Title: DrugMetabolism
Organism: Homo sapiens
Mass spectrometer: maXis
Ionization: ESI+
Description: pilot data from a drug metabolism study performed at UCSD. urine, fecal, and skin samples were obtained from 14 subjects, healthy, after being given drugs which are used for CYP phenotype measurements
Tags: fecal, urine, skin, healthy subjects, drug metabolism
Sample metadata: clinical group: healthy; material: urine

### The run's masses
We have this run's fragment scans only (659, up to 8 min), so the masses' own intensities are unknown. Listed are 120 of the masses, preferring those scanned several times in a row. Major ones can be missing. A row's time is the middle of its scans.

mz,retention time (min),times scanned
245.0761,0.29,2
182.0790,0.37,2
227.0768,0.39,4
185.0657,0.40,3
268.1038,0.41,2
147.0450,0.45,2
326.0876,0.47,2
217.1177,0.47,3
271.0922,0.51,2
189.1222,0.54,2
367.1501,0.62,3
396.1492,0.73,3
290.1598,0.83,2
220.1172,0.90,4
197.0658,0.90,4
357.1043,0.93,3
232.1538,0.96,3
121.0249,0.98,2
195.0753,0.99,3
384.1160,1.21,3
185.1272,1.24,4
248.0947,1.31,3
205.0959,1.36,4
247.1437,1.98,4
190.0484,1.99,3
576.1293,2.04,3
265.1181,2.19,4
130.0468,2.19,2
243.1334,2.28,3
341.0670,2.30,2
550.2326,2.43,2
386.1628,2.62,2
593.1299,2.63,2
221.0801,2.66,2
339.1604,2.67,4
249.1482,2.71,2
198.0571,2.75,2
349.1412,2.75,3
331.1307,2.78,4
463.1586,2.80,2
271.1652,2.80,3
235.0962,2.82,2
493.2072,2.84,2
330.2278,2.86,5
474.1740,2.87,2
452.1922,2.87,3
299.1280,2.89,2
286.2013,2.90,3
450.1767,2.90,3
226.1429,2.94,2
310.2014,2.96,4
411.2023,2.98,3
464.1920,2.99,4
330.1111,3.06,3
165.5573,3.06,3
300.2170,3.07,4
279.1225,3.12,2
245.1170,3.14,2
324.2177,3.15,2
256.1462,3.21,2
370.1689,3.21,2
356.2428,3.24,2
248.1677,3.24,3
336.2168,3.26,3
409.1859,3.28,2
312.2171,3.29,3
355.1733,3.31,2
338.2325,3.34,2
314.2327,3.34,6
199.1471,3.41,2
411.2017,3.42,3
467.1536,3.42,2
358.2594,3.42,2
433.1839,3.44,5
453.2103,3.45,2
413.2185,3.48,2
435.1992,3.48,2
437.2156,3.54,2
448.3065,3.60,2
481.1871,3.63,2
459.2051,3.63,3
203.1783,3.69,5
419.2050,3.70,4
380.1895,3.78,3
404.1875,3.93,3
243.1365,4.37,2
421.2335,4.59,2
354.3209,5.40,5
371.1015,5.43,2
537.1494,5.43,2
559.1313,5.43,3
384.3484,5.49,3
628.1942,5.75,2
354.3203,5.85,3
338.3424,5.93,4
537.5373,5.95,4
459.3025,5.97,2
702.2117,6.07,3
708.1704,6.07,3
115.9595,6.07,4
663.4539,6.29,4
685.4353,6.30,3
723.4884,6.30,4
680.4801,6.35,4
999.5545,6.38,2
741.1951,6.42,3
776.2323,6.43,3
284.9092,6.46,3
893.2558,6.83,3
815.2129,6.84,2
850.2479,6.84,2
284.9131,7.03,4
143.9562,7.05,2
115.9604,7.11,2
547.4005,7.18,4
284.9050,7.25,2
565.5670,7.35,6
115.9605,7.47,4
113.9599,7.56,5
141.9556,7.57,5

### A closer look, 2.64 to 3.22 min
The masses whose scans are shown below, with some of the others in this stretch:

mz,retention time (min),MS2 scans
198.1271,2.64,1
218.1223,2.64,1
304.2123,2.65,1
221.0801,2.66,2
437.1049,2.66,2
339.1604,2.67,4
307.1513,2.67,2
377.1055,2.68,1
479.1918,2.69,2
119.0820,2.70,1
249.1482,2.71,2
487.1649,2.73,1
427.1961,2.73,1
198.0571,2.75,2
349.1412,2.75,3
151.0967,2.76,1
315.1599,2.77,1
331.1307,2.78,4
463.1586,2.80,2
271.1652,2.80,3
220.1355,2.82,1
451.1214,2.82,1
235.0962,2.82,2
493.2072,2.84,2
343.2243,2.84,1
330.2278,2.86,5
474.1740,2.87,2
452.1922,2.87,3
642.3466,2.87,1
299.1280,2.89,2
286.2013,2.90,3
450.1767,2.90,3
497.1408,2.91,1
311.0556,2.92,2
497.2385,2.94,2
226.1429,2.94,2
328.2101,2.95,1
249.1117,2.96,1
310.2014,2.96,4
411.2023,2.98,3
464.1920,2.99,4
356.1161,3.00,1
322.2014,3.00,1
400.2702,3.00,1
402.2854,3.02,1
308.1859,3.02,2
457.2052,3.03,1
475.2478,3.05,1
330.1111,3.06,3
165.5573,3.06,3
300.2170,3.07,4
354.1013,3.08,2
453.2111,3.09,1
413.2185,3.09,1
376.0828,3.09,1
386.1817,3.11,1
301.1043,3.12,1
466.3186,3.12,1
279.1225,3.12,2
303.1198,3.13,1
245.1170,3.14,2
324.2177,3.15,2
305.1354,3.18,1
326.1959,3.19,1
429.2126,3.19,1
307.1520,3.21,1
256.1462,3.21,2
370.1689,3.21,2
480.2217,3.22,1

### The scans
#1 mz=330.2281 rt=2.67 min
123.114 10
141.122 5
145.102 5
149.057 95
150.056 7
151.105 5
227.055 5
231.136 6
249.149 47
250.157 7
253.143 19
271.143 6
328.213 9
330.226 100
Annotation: Ion formula probably C17H32NO5+. This scan alone may not settle the call.

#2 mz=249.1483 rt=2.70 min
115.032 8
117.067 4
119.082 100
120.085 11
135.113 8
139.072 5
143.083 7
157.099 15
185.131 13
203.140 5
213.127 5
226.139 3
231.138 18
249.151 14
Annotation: C13H22NaO3+; most likely C13H22O3 as [M+Na]+. No structure assigned. Another ion of the same compound would help confirm this.
Fragment ions: 203.140 C12H20NaO+ (loss of CH2O2) | 139.072 C6H12NaO2+ (loss of C7H10O)

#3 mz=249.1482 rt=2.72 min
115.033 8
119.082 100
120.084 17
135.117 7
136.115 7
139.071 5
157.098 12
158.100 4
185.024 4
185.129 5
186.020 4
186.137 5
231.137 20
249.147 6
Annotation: Ion formula probably C15H21O3+. Much of the strong signal is not assigned to this ion.

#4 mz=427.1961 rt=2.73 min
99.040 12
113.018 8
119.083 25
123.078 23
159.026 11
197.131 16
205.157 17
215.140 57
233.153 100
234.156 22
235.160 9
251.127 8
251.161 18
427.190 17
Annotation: Ion formula probably C19H32NaO9+. This spectrum alone may not be enough to confirm it.
Fragment ions: 427.190 C19H32NaO9+ (precursor) | 251.161 C13H24NaO3+ (loss of C6H8O6) | 233.153 C15H21O2+ | 215.140 C13H20NaO+ | 197.131 C15H17+ | 159.026 C4H8NaO5+ | 123.078 C6H12NaO+ | 99.040 C3H8NaO2+

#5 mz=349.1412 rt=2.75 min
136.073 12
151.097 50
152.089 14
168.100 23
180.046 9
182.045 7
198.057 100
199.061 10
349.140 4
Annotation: Ion formula probably C20H22NaO4+. Another ion of the same compound would help confirm this. Much of the strong signal is not assigned to this ion.

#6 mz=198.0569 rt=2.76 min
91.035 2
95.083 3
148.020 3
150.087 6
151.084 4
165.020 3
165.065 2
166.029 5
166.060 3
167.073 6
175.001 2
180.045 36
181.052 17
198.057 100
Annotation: Ion formula probably C9H12NO2S+. This scan alone may not settle the call.

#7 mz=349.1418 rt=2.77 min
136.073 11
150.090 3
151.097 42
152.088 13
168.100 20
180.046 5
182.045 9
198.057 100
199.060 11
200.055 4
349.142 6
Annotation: Ion formula probably C20H22NaO4+. Another ion of the same compound would help confirm this. Much of the strong signal is not assigned to this ion.

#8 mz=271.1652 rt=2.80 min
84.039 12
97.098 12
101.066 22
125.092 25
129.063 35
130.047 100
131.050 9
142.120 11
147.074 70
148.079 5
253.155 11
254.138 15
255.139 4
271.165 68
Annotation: The ion is C13H23N2O4+. This scan alone may not settle the call.

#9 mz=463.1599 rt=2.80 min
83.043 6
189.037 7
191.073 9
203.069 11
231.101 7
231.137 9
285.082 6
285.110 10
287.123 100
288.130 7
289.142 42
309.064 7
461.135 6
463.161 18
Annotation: Ion formula probably C21H28NaO10+. This scan alone may not settle the call.
Fragment ions: 287.123 C15H20NaO4+ (loss of C6H8O6) | 285.082 C9H17O10+ (loss of C12H11Na) | 231.137 C15H19O2+ | 231.101 C14H15O3+

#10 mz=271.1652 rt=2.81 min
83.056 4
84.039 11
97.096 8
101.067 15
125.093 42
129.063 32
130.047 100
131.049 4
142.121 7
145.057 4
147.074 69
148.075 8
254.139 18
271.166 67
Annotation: The ion is C13H23N2O4+. This scan alone may not settle the call. Much of the strong signal is not assigned to this ion.

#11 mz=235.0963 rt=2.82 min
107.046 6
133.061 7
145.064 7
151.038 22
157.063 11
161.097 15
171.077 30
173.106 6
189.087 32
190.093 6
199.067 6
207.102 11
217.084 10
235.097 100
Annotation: The ion is C13H15O4+.

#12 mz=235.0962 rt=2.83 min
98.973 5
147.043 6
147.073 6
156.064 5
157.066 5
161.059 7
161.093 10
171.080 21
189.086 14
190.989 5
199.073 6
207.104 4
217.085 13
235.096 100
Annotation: The ion is C13H15O4+.

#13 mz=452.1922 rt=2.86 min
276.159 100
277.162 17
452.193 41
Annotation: C22H30NO9+; most likely C22H29NO9 as [M+H]+. No structure assigned. Class: Organooxygen compounds.
Fragment ions: 452.193 C22H30NO9+ (precursor) | 276.159 C16H22NO3+ (loss of C6H8O6)

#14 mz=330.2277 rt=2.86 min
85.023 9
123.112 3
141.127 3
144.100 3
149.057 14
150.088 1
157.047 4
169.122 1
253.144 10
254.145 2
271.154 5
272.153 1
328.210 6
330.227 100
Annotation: Ion formula probably C17H32NO5+.

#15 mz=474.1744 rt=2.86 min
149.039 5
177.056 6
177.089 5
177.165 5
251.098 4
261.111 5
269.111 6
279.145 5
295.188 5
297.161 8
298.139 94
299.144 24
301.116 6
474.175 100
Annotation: Elutes with scan 13, and together they fit one molecule, C22H29NO9, as [M+H]+ there and [M+Na]+ here. The ion is then C22H29NNaO9+.
Fragment ions: 474.175 C22H29NNaO9+ (precursor) | 298.139 C16H21NNaO3+ (loss of C6H8O6) | 295.188 C17H27O4+ (loss of C5H2NNaO5) | 269.111 C15H18NaO3+

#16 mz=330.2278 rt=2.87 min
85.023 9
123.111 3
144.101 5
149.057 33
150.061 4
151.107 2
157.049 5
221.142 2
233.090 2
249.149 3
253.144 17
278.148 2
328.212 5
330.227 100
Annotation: The ion is C17H32NO5+. This scan alone may not settle the call.

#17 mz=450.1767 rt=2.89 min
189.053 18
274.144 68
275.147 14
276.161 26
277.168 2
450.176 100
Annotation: C22H28NO9+; most likely C22H27NO9 as [M+H]+. No structure assigned.
Fragment ions: 450.176 C22H28NO9+ (precursor) | 276.161 C16H22NO3+ (loss of C6H6O6) | 274.144 C16H20NO3+ (loss of C6H8O6) | 189.053 C11H9O3+
Candidates for C22H27NO9 [M+H]+, with the chance of each: O=C(O)C1OC(Oc2cc(C=CC=CC(=O)N3CCCCC3)ccc2O)C(O)C(O)C1O 0.28 | O=C(O)C1OC(Oc2ccc(C=CC=CC(=O)N3CCCCC3)cc2O)C(O)C(O)C1O (in silico) 0.09 | not listed 0.63

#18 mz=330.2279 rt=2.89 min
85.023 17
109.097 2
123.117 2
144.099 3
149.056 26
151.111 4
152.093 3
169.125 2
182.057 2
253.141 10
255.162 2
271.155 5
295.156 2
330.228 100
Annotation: Ion formula probably C17H32NO5+.

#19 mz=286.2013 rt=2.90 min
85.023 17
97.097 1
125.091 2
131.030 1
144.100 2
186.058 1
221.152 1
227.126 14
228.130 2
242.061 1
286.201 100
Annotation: The ion is C15H28NO4+.

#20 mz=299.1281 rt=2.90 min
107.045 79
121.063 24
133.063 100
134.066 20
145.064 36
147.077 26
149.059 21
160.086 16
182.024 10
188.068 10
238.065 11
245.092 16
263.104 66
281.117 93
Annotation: Tentatively Enterolactone, O=C1OCC(Cc2cccc(O)c2)C1Cc1cccc(O)c1 (C18H18O4, [M+H]+). Class: Furanoid lignans.
Fragment ions: 281.117 C18H17O3+ (loss of H2O) | 263.104 C18H15O2+ (loss of 2 H2O) | 149.059 C9H9O2+ (loss of C9H10O2) | 145.064 C10H9O+ (loss of C8H10O3) | 133.063 C9H9O+ (loss of C9H10O3) | 121.063 C8H9O+ (loss of C10H10O3)
Candidates for C18H18O4 [M+H]+, with the chance of each: Enterolactone, O=C1OCC(Cc2cccc(O)c2)C1Cc1cccc(O)c1 0.56 | 3,4-bis[(4-hydroxyphenyl)methyl]oxolan-2-one, O=C1OCC(Cc2ccc(O)cc2)C1Cc1ccc(O)cc1 0.04 | O=C1OCC(Cc2ccccc2O)C1Cc1cccc(O)c1 (in silico) 0.03 | not listed 0.37

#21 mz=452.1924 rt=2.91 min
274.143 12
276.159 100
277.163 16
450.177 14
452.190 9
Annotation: C22H30NO9+; most likely C22H29NO9 as [M+H]+. No structure assigned. Class: Organooxygen compounds.
Fragment ions: 452.190 C22H30NO9+ (precursor) | 276.159 C16H22NO3+ (loss of C6H8O6) | 274.143 C16H20NO3+ (loss of C6H10O6)

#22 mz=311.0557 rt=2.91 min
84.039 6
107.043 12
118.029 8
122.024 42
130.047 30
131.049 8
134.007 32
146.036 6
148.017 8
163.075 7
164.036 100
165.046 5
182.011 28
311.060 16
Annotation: Losses from the precursor: C5H7NO3 to 182.011.

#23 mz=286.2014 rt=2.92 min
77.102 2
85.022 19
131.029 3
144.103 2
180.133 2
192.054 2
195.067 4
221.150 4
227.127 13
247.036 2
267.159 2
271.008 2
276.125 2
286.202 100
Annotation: The ion is C15H28NO4+. This scan alone may not settle the call.

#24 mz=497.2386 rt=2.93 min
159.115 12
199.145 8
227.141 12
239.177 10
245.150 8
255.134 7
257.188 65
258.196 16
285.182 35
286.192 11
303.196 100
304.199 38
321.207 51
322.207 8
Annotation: C25H37O10+; most likely C25H36O10 as [M+H]+. No structure assigned.
Fragment ions: 321.207 C19H29O4+ (loss of C6H8O6) | 303.196 C19H27O3+ (loss of C6H10O7) | 285.182 C19H25O2+ | 257.188 C18H25O+ | 245.150 C16H21O2+ | 239.177 C18H23+ | 227.141 C16H19O+ | 159.115 C12H15+
Candidates for C25H36O10 [M+H]+, with the chance of each: Atractyligenin 2-glucuronide, C=C1C2CCC3C4(C)CC(OC5OC(C(=O)O)C(O)C(O)C5O)CC(C(=O)O)C4CCC3(C2)C1O 0.12 | not listed 0.88

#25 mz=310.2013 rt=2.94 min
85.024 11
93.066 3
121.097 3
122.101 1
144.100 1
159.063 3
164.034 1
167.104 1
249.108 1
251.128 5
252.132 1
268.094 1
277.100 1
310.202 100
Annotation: Ion formula probably C17H28NO4+.

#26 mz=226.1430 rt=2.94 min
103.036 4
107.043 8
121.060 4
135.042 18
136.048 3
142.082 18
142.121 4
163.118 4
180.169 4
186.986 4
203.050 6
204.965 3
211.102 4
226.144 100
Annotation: No confident match or formula.

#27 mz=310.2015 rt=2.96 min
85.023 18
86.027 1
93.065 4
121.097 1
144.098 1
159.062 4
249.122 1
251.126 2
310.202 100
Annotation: Ion formula probably C17H28NO4+.

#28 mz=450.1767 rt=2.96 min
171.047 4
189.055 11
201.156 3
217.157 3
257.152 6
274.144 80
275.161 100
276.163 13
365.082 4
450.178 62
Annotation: C22H28NO9+; most likely C22H27NO9 as [M+H]+. No structure assigned. Class: Organooxygen compounds. This scan alone may not settle the call.
Fragment ions: 450.178 C22H28NO9+ (precursor) | 275.161 C17H23O3+ (loss of C5H5NO6) | 274.144 C16H20NO3+ (loss of C6H8O6) | 257.152 C17H21O2+ (loss of C5H7NO7) | 189.055 C11H9O3+
Candidates for C22H27NO9 [M+H]+, with the chance of each: O=C(O)C1OC(Oc2cc(C=CC=CC(=O)N3CCCCC3)ccc2O)C(O)C(O)C1O 0.16 | O=C(O)C1OC(Oc2ccc(C=CC=CC(=O)N3CCCCC3)cc2O)C(O)C(O)C1O (in silico) 0.05 | not listed 0.79

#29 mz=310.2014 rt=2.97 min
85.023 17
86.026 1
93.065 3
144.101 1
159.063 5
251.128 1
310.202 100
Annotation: Ion formula probably C17H28NO4+.

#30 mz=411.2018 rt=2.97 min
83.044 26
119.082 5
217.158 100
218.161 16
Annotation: Ion formula probably C21H31O8+. This spectrum alone may not be enough to confirm it.
Fragment ions: 217.158 C15H21O+ (loss of C6H10O7)

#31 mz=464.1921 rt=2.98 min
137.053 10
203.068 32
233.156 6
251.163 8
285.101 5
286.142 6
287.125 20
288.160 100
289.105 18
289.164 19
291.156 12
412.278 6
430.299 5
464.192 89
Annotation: C23H30NO9+; most likely C23H29NO9 as [M+H]+. No structure assigned. Class: Organooxygen compounds. This scan alone may not settle the call.
Fragment ions: 464.192 C23H30NO9+ (precursor) | 291.156 C17H23O4+ (loss of C6H7NO5) | 289.105 C16H17O5+ (loss of C7H13NO4) | 288.160 C17H22NO3+ (loss of C6H8O6) | 287.125 C17H19O4+ (loss of C6H11NO5) | 286.142 C17H20NO3+ (loss of C6H10O6) | 251.163 C15H23O3+ | 203.068 C12H11O3+
Candidates for C23H29NO9 [M+H]+, with the chance of each: COc1cc(C=CC=CC(=O)N2CCCCC2)ccc1OC1OC(C(=O)O)C(O)C(O)C1O (in silico) 0.18 | not listed 0.82

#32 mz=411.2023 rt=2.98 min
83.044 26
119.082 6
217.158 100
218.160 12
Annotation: Ion formula probably C21H31O8+.
Fragment ions: 217.158 C15H21O+ (loss of C6H10O7)

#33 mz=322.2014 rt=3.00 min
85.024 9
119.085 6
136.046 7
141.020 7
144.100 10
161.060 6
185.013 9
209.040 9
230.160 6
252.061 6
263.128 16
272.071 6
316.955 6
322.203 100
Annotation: Losses from the precursor: C3H9N to 263.128.

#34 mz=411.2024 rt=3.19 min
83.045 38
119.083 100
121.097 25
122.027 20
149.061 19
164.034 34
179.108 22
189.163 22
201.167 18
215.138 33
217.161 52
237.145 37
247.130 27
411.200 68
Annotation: Ion formula probably C21H31O8+. This spectrum alone may not be enough to confirm it. Much of the strong signal is not assigned to this ion.

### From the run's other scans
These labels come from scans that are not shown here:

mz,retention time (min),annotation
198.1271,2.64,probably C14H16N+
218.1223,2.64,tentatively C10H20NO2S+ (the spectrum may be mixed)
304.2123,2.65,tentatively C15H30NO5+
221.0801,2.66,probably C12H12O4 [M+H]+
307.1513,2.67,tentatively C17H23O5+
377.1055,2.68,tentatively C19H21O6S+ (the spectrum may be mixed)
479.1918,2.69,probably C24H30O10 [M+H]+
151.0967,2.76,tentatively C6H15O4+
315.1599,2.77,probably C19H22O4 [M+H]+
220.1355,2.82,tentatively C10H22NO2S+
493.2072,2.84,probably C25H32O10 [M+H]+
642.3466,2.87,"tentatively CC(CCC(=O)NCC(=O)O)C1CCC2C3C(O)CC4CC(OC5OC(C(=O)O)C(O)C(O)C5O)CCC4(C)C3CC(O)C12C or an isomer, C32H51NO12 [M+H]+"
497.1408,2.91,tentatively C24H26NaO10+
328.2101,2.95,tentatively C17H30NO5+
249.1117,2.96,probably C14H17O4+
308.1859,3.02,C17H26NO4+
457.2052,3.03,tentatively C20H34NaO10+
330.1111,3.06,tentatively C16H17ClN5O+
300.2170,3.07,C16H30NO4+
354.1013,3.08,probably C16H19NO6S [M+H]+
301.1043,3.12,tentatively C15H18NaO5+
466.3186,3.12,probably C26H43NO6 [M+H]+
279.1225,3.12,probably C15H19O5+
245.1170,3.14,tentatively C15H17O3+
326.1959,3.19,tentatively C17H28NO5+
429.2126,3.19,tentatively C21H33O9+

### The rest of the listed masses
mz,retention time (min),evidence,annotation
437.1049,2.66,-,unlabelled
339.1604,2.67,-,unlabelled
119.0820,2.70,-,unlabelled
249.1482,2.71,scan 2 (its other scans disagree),probably C13H22O3 [M+Na]+
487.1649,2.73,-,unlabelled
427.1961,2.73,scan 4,tentatively C19H32NaO9+
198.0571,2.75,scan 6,tentatively C9H12NO2S+
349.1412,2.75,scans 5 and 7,tentatively C20H22NaO4+ (the spectrum may be mixed)
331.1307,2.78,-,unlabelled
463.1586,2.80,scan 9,tentatively C21H28NaO10+
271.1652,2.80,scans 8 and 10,probably C13H23N2O4+
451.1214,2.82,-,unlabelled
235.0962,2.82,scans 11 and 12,probably C13H15O4+
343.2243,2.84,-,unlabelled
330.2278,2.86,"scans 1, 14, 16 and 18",tentatively C17H32NO5+
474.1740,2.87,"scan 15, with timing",probably [M+Na]+ of the molecule that gives 452.1922 (C22H29NO9)
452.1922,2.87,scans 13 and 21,probably C22H29NO9 [M+H]+
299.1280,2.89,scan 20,"tentatively Enterolactone, C18H18O4 [M+H]+"
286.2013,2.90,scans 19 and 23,probably C15H28NO4+
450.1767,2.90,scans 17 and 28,probably C22H27NO9 [M+H]+
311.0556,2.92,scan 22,unlabelled
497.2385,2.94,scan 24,probably C25H36O10 [M+H]+
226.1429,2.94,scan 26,unlabelled
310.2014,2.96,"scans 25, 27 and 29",tentatively C17H28NO4+
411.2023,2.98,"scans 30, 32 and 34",tentatively C21H31O8+
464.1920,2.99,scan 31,probably C23H29NO9 [M+H]+
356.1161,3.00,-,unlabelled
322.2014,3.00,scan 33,unlabelled
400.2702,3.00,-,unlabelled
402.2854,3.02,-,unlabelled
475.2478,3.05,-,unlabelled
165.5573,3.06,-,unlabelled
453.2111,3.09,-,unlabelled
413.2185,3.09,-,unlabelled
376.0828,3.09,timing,probably [M+Na]+ of the molecule that gives 354.1013 (C16H19NO6S)
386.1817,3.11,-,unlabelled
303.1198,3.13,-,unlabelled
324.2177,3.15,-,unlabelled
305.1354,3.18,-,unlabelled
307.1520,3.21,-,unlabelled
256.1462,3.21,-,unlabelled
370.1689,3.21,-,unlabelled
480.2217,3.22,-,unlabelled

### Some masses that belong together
- At 2.87 min, 2 masses probably come from one molecule, C22H29NO9: 452.1922 [M+H]+ and 474.1740 [M+Na]+.
- At 3.08 min, 2 masses probably come from one molecule, C16H19NO6S: 354.1013 [M+H]+ and 376.0828 [M+Na]+.